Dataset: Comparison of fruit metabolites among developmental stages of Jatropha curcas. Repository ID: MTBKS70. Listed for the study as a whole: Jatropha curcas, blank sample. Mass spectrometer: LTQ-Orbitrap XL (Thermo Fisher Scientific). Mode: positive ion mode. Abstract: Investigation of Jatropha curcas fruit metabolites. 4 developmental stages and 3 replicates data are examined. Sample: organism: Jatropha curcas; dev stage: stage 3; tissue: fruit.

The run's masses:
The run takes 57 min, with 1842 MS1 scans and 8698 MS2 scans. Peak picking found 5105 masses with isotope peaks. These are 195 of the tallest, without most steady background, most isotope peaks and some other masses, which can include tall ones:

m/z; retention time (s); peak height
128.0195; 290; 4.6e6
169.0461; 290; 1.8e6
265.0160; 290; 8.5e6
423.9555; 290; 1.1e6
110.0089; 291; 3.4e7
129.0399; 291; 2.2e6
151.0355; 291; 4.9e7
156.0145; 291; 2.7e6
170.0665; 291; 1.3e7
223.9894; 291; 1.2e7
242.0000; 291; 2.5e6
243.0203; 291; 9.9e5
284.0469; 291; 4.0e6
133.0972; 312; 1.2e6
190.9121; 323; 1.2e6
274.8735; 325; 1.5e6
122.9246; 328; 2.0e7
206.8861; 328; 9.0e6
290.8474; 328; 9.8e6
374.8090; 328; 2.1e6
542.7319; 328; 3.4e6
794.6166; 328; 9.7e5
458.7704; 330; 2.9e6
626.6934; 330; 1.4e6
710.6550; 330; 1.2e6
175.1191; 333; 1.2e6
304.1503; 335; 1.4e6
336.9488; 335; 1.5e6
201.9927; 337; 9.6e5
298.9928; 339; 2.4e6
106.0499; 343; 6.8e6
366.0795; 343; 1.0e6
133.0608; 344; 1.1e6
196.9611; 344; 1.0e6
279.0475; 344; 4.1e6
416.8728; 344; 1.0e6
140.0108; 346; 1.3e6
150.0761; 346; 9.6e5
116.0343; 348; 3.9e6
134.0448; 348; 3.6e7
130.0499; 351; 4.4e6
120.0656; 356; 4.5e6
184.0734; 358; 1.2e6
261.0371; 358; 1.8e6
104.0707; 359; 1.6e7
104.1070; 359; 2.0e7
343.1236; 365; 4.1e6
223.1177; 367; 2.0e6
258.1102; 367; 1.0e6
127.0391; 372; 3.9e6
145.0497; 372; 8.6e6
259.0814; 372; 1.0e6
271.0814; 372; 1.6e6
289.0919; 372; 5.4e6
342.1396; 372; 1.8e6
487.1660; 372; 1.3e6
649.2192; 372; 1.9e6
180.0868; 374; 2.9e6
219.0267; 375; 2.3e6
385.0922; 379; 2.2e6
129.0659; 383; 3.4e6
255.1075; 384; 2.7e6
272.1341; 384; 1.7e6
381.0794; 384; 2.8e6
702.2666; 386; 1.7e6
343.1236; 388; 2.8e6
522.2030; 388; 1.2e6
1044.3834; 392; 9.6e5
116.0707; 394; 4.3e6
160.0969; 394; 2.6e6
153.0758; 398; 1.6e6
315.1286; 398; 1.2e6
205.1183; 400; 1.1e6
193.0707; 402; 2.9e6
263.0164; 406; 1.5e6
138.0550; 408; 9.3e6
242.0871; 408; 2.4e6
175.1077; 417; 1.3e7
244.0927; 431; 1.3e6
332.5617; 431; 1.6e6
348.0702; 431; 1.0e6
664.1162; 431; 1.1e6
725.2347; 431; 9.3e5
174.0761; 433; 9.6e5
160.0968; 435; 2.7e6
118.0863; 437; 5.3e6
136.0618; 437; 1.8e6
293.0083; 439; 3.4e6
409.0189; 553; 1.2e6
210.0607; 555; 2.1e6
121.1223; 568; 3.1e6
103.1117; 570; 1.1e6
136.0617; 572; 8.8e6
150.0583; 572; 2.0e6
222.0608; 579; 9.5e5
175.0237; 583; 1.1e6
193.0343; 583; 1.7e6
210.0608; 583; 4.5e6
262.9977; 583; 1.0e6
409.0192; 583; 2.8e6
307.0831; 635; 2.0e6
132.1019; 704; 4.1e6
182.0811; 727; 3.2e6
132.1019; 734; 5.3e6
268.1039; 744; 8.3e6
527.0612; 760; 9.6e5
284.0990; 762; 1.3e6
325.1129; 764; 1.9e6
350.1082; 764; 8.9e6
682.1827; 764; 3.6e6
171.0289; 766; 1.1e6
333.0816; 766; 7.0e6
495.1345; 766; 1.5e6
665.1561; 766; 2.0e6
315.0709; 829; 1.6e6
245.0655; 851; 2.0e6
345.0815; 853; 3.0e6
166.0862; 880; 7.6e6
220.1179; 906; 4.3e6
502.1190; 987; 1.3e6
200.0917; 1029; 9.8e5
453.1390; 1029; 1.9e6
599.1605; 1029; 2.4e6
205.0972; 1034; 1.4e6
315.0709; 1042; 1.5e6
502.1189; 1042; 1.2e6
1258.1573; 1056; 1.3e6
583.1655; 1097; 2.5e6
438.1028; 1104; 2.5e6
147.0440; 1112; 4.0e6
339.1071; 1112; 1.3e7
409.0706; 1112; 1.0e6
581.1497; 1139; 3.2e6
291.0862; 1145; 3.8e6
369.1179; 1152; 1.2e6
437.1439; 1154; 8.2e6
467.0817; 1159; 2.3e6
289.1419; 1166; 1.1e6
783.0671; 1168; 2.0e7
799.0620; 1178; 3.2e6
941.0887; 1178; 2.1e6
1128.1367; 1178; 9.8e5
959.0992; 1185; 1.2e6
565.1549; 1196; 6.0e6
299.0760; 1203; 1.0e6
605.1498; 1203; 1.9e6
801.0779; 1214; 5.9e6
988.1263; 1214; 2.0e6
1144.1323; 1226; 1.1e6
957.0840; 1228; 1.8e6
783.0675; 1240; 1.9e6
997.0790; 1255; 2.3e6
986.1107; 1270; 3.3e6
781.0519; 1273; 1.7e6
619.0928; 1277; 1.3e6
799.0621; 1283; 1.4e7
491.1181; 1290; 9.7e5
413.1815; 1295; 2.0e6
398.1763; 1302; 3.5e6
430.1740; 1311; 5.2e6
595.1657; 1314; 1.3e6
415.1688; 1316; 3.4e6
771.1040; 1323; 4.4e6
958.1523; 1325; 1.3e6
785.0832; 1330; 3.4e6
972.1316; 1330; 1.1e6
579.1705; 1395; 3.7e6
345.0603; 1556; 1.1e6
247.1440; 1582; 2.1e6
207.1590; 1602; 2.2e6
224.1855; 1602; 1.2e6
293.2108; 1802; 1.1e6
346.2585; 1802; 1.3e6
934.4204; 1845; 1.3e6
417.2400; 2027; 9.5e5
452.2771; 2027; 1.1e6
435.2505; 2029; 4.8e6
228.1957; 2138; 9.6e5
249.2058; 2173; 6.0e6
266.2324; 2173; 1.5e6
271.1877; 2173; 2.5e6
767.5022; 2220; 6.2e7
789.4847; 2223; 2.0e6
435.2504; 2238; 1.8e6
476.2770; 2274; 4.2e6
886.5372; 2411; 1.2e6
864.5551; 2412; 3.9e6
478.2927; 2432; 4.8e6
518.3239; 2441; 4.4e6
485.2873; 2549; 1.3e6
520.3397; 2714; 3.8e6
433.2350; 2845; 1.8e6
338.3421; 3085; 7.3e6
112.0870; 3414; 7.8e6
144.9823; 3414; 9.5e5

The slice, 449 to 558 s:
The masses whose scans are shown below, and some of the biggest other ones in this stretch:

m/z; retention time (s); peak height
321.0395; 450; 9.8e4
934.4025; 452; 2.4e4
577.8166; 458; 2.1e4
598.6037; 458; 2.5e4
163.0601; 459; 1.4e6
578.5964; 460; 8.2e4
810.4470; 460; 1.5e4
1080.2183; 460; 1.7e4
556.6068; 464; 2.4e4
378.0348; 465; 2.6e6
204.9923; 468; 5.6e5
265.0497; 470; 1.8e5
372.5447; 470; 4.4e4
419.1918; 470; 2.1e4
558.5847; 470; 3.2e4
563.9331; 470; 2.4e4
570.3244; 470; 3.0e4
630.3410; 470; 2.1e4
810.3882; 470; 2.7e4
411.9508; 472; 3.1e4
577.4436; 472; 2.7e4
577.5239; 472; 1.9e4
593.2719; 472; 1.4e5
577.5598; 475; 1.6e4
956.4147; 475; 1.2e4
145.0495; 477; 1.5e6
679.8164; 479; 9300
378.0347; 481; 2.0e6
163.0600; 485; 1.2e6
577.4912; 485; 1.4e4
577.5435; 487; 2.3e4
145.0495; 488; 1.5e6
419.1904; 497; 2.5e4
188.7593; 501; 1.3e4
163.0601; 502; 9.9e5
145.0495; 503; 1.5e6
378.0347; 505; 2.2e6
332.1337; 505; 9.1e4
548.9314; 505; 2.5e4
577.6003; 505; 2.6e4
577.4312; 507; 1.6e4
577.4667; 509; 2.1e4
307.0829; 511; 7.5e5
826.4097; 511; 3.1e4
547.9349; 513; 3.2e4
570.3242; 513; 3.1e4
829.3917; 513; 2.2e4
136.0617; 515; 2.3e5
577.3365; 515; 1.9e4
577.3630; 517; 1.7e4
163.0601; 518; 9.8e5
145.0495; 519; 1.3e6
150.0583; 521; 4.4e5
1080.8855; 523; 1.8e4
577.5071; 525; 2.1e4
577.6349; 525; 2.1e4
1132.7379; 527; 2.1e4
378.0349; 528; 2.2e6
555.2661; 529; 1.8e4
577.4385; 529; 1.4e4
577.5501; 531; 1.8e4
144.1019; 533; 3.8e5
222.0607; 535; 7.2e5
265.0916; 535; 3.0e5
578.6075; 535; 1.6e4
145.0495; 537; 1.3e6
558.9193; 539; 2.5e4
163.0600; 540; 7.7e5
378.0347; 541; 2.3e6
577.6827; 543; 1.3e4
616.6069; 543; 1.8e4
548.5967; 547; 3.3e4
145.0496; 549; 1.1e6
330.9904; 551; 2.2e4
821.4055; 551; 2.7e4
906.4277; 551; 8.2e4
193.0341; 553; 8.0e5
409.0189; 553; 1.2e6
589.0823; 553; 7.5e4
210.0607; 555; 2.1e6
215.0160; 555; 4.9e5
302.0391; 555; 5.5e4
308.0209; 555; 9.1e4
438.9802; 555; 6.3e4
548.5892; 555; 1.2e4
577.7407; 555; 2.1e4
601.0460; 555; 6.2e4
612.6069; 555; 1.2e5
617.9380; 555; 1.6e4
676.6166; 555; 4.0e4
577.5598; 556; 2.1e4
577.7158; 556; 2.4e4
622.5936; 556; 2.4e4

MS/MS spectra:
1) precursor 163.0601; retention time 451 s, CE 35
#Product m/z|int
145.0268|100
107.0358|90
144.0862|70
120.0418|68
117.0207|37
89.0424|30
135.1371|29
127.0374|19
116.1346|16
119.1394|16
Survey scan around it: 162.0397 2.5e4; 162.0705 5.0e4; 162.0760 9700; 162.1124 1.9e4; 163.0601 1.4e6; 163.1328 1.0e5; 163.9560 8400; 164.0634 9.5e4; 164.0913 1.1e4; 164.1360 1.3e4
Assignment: Best ion formula, uncertain: C6H11O5+. Another ion of the same compound would help confirm this. Much of the strong signal is not assigned to this ion.

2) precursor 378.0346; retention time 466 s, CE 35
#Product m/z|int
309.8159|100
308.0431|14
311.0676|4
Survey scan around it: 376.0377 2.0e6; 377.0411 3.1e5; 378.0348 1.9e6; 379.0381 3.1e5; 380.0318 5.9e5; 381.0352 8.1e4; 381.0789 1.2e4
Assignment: Reads as inorganic or metal-containing ion. A better scan would help confirm this. Estimated probability 0.78.

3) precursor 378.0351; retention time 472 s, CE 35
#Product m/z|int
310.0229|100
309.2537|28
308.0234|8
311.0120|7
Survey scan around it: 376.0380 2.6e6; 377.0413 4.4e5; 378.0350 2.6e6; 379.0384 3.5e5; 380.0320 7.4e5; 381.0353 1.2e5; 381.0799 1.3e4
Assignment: Reads as inorganic or metal-containing ion. A better scan would help confirm this. Estimated probability 0.78.

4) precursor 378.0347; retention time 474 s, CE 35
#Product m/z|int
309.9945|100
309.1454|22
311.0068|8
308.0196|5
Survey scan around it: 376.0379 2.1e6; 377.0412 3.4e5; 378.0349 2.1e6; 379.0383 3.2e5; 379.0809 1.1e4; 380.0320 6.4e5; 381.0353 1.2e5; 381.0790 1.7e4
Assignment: Reads as inorganic or metal-containing ion. A better scan would help confirm this. Estimated probability 0.78.

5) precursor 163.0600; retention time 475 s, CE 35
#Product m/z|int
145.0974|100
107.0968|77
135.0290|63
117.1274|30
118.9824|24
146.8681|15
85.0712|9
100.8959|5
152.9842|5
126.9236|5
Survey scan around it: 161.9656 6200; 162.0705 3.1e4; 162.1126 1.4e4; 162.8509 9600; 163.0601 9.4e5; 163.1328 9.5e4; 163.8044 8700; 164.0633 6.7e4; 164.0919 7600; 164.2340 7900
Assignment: Best ion formula, uncertain: C6H11O5+. Another ion of the same compound would help confirm this. Much of the strong signal is not assigned to this ion.

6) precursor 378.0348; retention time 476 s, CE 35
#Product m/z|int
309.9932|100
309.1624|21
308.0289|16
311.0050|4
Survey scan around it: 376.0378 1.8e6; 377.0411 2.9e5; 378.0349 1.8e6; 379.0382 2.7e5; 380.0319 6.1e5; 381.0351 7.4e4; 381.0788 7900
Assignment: Reads as inorganic or metal-containing ion. A better scan would help confirm this. Estimated probability 0.78.

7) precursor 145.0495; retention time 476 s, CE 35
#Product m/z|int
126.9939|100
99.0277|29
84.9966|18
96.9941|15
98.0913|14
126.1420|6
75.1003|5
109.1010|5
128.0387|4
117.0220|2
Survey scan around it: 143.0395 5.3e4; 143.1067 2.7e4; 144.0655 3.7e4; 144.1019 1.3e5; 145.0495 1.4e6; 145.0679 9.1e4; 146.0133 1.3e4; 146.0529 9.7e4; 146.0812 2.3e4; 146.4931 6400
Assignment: Best ion formula, uncertain: C6H9O4+. A better scan would help confirm this. Much of the strong signal is not assigned to this ion.

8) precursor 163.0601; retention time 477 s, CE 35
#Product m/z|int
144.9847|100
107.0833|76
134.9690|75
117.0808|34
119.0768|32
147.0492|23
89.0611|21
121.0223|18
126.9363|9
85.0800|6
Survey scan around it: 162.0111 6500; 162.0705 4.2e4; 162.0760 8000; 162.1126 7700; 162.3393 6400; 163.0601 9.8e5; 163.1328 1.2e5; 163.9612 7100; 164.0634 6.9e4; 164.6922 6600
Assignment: Best ion formula, uncertain: C6H11O5+. Another ion of the same compound would help confirm this. Much of the strong signal is not assigned to this ion.

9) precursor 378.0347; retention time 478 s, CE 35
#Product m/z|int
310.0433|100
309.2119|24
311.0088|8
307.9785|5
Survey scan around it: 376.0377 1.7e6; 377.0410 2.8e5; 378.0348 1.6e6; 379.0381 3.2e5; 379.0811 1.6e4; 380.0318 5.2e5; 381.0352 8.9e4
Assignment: Reads as inorganic or metal-containing ion. A better scan would help confirm this. Estimated probability 0.78.

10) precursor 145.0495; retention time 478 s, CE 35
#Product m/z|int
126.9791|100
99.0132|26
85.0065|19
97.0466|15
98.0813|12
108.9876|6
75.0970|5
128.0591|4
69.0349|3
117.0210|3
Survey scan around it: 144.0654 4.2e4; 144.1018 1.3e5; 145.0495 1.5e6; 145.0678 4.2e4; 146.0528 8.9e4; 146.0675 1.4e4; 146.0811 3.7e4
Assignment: Best ion formula, uncertain: C6H9O4+. Much of the strong signal is not assigned to this ion.

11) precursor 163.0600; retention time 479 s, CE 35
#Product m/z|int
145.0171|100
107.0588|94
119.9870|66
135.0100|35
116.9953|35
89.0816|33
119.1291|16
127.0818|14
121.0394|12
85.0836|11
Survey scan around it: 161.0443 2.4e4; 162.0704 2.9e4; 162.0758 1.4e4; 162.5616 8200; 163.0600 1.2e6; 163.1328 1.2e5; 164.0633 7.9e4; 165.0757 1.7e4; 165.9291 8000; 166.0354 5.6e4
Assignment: Best ion formula, uncertain: C6H11O5+. Another ion of the same compound would help confirm this. Much of the strong signal is not assigned to this ion.

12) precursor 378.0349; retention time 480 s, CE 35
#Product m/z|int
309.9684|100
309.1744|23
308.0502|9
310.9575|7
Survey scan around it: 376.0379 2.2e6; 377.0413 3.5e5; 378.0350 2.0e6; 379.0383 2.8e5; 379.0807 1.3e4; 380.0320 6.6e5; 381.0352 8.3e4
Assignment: Reads as inorganic or metal-containing ion. A better scan would help confirm this. Estimated probability 0.78.

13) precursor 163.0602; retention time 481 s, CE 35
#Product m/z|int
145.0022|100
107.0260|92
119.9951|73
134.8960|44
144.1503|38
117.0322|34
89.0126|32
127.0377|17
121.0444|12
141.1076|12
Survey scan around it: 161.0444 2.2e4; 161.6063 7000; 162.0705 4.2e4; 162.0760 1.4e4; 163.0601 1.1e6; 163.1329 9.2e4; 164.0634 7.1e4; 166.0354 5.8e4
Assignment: Best ion formula, uncertain: C6H11O5+. Another ion of the same compound would help confirm this. Much of the strong signal is not assigned to this ion.

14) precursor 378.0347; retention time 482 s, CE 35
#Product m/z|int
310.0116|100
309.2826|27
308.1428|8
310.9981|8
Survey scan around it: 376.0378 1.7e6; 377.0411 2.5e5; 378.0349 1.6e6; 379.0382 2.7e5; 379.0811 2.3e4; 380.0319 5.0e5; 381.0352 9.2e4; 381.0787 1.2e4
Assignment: Reads as inorganic or metal-containing ion. A better scan would help confirm this. Estimated probability 0.78.

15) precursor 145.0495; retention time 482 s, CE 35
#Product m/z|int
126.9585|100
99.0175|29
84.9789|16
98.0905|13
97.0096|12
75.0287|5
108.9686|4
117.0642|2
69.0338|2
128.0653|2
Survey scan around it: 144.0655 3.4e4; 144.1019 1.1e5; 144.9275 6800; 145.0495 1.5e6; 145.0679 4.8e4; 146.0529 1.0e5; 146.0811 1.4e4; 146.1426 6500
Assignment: Best ion formula, uncertain: C6H9O4+. A better scan would help confirm this. Much of the strong signal is not assigned to this ion.

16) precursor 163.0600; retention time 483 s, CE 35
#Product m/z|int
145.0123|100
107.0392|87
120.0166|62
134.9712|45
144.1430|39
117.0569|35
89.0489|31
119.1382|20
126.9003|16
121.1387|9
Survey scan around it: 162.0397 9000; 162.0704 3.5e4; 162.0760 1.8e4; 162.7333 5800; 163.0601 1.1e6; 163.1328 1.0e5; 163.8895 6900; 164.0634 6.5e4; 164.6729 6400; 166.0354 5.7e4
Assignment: Best ion formula, uncertain: C6H11O5+. Another ion of the same compound would help confirm this. Much of the strong signal is not assigned to this ion.

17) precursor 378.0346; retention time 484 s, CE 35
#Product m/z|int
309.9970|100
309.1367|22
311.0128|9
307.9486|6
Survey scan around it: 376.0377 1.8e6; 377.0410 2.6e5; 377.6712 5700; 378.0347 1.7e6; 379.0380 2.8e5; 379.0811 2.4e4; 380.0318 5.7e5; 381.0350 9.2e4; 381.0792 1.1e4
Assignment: Reads as inorganic or metal-containing ion. A better scan would help confirm this. Estimated probability 0.78.

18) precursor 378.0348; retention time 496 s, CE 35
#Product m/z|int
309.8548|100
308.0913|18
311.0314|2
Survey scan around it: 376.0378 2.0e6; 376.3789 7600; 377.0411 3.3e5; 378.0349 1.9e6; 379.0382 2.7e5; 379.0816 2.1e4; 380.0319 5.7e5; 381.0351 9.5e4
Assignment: Reads as inorganic or metal-containing ion. A better scan would help confirm this. Estimated probability 0.78.

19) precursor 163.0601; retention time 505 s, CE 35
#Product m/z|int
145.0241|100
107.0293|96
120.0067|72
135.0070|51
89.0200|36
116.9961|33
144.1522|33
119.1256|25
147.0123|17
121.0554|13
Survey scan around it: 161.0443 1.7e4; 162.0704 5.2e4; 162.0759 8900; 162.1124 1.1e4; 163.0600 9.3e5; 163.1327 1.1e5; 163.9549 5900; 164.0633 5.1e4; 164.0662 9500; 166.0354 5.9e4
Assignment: Best ion formula, uncertain: C6H11O5+. Another ion of the same compound would help confirm this. Much of the strong signal is not assigned to this ion.

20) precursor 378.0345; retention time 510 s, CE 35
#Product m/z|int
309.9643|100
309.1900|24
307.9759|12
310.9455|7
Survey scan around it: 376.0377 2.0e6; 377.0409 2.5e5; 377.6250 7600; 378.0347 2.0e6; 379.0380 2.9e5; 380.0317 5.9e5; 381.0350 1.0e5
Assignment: Reads as inorganic or metal-containing ion. A better scan would help confirm this. Estimated probability 0.78.

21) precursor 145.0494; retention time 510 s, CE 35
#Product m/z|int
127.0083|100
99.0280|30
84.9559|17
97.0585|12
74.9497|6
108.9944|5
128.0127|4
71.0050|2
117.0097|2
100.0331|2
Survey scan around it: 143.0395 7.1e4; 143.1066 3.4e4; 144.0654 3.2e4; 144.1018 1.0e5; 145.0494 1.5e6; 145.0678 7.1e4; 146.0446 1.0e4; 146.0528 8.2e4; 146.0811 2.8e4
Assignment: Best ion formula, uncertain: C6H9O4+. A better scan would help confirm this. Much of the strong signal is not assigned to this ion.

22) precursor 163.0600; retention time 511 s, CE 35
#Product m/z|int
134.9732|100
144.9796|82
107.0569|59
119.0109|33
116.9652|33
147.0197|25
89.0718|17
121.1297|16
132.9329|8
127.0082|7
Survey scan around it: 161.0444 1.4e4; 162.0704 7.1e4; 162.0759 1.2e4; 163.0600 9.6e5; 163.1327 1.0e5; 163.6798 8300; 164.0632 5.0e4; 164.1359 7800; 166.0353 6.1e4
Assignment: Best ion formula, uncertain: C6H11O5+. A better scan would help confirm this. Much of the strong signal is not assigned to this ion.

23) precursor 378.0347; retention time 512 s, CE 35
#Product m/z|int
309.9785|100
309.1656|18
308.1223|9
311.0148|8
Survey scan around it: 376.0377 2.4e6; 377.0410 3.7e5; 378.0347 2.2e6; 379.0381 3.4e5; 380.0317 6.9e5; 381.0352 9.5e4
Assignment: Reads as inorganic or metal-containing ion. A better scan would help confirm this. Estimated probability 0.78.

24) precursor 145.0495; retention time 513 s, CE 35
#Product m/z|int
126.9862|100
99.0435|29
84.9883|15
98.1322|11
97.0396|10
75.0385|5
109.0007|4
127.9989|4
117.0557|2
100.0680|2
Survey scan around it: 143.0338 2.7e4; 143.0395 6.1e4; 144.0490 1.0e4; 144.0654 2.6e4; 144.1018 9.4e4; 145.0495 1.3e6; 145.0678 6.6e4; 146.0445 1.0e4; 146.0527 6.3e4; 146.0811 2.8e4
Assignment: Best ion formula, uncertain: C6H9O4+. A better scan would help confirm this. Much of the strong signal is not assigned to this ion.

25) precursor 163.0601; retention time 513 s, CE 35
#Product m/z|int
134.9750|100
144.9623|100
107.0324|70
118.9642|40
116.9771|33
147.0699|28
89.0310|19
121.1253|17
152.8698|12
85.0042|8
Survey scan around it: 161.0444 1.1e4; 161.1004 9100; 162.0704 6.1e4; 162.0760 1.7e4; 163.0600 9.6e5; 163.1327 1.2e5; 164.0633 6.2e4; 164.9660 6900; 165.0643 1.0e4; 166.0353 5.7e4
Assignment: Best ion formula, uncertain: C6H11O5+. Another ion of the same compound would help confirm this. Much of the strong signal is not assigned to this ion.

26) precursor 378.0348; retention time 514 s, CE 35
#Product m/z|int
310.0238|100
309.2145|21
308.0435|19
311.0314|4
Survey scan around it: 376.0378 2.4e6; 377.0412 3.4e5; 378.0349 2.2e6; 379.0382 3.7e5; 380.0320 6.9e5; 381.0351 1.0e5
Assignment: Reads as inorganic or metal-containing ion. A better scan would help confirm this. Estimated probability 0.78.

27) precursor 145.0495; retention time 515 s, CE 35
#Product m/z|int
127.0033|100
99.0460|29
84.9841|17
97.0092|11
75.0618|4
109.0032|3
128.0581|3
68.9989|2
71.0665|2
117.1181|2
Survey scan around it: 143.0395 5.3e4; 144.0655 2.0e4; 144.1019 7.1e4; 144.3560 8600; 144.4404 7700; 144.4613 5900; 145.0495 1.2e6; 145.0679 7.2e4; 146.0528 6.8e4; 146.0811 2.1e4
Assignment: Best ion formula, uncertain: C6H9O4+. Much of the strong signal is not assigned to this ion.

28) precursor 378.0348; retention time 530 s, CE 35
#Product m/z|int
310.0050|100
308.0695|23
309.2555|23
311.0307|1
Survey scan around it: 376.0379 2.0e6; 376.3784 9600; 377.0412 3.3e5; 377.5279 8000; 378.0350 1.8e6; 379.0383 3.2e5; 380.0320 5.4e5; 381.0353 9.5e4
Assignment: Reads as inorganic or metal-containing ion. A better scan would help confirm this. Estimated probability 0.78.

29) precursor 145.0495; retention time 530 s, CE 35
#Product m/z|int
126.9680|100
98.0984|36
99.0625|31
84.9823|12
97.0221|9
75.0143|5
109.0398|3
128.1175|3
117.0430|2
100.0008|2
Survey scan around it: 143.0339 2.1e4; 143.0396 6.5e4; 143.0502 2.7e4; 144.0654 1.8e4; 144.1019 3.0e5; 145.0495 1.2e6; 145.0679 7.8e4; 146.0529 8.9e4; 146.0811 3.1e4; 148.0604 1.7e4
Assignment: Best ion formula, uncertain: C6H9O4+. A better scan would help confirm this. Much of the strong signal is not assigned to this ion.

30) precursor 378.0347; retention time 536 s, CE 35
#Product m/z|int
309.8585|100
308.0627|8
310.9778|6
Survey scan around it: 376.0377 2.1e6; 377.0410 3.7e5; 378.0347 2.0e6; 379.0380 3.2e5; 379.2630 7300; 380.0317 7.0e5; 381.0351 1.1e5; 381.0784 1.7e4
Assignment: Reads as inorganic or metal-containing ion. A better scan would help confirm this. Estimated probability 0.78.

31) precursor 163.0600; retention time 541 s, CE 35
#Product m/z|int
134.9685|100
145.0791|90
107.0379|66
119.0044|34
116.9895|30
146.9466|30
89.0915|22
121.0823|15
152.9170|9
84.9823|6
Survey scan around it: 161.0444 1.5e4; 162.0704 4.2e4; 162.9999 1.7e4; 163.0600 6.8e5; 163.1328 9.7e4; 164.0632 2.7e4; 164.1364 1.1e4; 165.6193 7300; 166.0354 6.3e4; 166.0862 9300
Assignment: Best ion formula, uncertain: C6H11O5+. Another ion of the same compound would help confirm this. Much of the strong signal is not assigned to this ion.

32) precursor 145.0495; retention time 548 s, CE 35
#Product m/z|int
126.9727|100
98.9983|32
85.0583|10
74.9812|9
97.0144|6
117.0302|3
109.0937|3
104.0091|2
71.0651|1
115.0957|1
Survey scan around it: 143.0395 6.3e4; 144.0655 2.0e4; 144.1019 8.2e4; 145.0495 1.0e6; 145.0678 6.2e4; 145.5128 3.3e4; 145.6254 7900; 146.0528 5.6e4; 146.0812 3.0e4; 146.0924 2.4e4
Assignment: Best ion formula, uncertain: C6H9O4+. A better scan would help confirm this. Much of the strong signal is not assigned to this ion.

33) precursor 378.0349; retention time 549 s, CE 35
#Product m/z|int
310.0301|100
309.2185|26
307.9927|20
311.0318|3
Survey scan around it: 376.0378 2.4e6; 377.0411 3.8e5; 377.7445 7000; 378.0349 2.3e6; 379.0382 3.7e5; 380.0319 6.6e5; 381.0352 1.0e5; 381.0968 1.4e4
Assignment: Reads as inorganic or metal-containing ion. A better scan would help confirm this. Estimated probability 0.78.

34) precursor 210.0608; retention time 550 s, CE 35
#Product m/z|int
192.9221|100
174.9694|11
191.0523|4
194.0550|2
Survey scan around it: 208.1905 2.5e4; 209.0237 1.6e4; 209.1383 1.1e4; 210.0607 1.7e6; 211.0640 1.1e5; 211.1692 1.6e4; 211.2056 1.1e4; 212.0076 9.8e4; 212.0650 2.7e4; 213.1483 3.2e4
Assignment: Reads as inorganic or metal-containing ion. A better scan would help confirm this. Estimated probability 0.78.

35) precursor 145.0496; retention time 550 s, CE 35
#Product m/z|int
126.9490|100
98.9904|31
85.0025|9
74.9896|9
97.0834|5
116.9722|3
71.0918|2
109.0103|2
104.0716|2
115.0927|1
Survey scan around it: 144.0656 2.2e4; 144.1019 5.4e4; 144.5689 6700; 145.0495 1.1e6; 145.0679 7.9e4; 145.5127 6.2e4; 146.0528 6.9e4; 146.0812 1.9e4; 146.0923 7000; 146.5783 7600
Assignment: Best ion formula, uncertain: C6H9O4+. A better scan would help confirm this. Much of the strong signal is not assigned to this ion.

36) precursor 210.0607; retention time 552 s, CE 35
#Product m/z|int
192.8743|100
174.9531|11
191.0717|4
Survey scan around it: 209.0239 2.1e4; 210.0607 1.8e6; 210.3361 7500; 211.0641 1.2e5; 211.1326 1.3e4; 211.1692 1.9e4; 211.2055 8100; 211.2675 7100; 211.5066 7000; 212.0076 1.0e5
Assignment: Reads as inorganic or metal-containing ion. A better scan would help confirm this. Estimated probability 0.78.

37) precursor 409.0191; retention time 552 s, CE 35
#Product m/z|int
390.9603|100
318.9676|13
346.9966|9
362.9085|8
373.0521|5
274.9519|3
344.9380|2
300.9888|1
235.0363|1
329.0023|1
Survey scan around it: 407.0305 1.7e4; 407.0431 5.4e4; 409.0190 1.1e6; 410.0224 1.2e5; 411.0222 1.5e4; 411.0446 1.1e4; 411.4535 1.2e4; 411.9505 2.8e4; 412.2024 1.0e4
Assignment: Reads as inorganic or metal-containing ion. A better scan would help confirm this. Estimated probability 0.78.

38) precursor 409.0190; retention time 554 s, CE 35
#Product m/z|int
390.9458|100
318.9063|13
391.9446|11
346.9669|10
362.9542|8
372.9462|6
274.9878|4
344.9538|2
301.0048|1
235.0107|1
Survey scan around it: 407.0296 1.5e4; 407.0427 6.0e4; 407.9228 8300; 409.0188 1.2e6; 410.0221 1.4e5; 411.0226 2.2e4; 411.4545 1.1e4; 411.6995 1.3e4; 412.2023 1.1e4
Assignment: Reads as inorganic or metal-containing ion. Estimated probability 0.65.

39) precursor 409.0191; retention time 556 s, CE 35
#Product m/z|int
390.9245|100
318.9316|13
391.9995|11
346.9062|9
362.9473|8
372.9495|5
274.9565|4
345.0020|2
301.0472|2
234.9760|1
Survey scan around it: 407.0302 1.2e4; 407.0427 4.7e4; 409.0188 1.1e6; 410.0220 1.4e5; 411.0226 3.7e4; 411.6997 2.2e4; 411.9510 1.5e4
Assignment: Reads as inorganic or metal-containing ion. A better scan would help confirm this. Estimated probability 0.78.

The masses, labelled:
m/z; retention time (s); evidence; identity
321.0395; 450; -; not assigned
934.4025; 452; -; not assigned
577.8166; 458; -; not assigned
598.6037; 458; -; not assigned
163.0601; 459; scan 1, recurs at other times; tentatively C6H11O5+ (the spectrum may be mixed) (perhaps background, or a peak's tail)
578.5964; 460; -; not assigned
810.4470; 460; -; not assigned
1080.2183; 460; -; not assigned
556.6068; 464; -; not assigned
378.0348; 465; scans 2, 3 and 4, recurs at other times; probably an inorganic or metal-containing ion (perhaps background, or a peak's tail)
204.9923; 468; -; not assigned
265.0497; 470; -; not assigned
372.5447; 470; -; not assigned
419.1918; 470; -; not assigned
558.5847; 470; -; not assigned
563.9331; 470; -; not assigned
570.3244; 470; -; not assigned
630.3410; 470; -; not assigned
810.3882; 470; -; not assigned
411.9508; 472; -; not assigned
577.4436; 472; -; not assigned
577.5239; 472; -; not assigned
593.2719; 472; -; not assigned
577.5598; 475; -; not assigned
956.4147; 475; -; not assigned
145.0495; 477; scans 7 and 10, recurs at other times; tentatively C6H9O4+ (the spectrum may be mixed) (perhaps background, or a peak's tail)
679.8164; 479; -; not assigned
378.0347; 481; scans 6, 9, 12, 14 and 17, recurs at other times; probably an inorganic or metal-containing ion (perhaps background, or a peak's tail)
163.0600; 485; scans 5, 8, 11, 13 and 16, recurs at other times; tentatively C6H11O5+ (the spectrum may be mixed) (perhaps background, or a peak's tail)
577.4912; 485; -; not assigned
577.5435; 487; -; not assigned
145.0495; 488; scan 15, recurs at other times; tentatively C6H9O4+ (the spectrum may be mixed) (perhaps background, or a peak's tail)
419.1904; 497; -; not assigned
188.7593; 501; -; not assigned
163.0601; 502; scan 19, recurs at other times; tentatively C6H11O5+ (the spectrum may be mixed) (perhaps background, or a peak's tail)
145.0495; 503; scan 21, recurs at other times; tentatively C6H9O4+ (the spectrum may be mixed) (perhaps background, or a peak's tail)
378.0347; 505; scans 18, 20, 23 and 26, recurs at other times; probably an inorganic or metal-containing ion (perhaps background, or a peak's tail)
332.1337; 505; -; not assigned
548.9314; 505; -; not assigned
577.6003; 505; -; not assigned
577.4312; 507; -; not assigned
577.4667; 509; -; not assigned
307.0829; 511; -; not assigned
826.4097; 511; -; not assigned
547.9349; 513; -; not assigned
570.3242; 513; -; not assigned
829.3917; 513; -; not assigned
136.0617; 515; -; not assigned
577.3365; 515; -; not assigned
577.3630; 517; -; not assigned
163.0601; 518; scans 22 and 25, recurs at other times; tentatively C6H11O5+ (the spectrum may be mixed) (perhaps background, or a peak's tail)
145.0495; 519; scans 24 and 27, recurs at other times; tentatively C6H9O4+ (the spectrum may be mixed) (perhaps background, or a peak's tail)
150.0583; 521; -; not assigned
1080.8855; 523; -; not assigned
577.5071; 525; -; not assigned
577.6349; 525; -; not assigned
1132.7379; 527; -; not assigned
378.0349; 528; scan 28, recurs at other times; probably an inorganic or metal-containing ion (perhaps background, or a peak's tail)
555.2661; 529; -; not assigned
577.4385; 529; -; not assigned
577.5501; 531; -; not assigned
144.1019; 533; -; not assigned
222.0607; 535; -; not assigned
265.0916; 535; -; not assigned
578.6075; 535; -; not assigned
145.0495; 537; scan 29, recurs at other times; tentatively C6H9O4+ (the spectrum may be mixed) (perhaps background, or a peak's tail)
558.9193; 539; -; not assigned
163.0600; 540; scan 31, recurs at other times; tentatively C6H11O5+ (the spectrum may be mixed) (perhaps background, or a peak's tail)
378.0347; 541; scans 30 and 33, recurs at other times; probably an inorganic or metal-containing ion (perhaps background, or a peak's tail)
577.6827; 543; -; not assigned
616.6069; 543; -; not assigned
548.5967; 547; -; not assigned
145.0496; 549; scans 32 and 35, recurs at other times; tentatively C6H9O4+ (the spectrum may be mixed) (perhaps background, or a peak's tail)
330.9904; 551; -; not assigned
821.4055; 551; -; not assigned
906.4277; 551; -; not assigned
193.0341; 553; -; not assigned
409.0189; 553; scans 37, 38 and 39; probably an inorganic or metal-containing ion
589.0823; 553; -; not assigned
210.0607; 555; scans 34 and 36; probably an inorganic or metal-containing ion
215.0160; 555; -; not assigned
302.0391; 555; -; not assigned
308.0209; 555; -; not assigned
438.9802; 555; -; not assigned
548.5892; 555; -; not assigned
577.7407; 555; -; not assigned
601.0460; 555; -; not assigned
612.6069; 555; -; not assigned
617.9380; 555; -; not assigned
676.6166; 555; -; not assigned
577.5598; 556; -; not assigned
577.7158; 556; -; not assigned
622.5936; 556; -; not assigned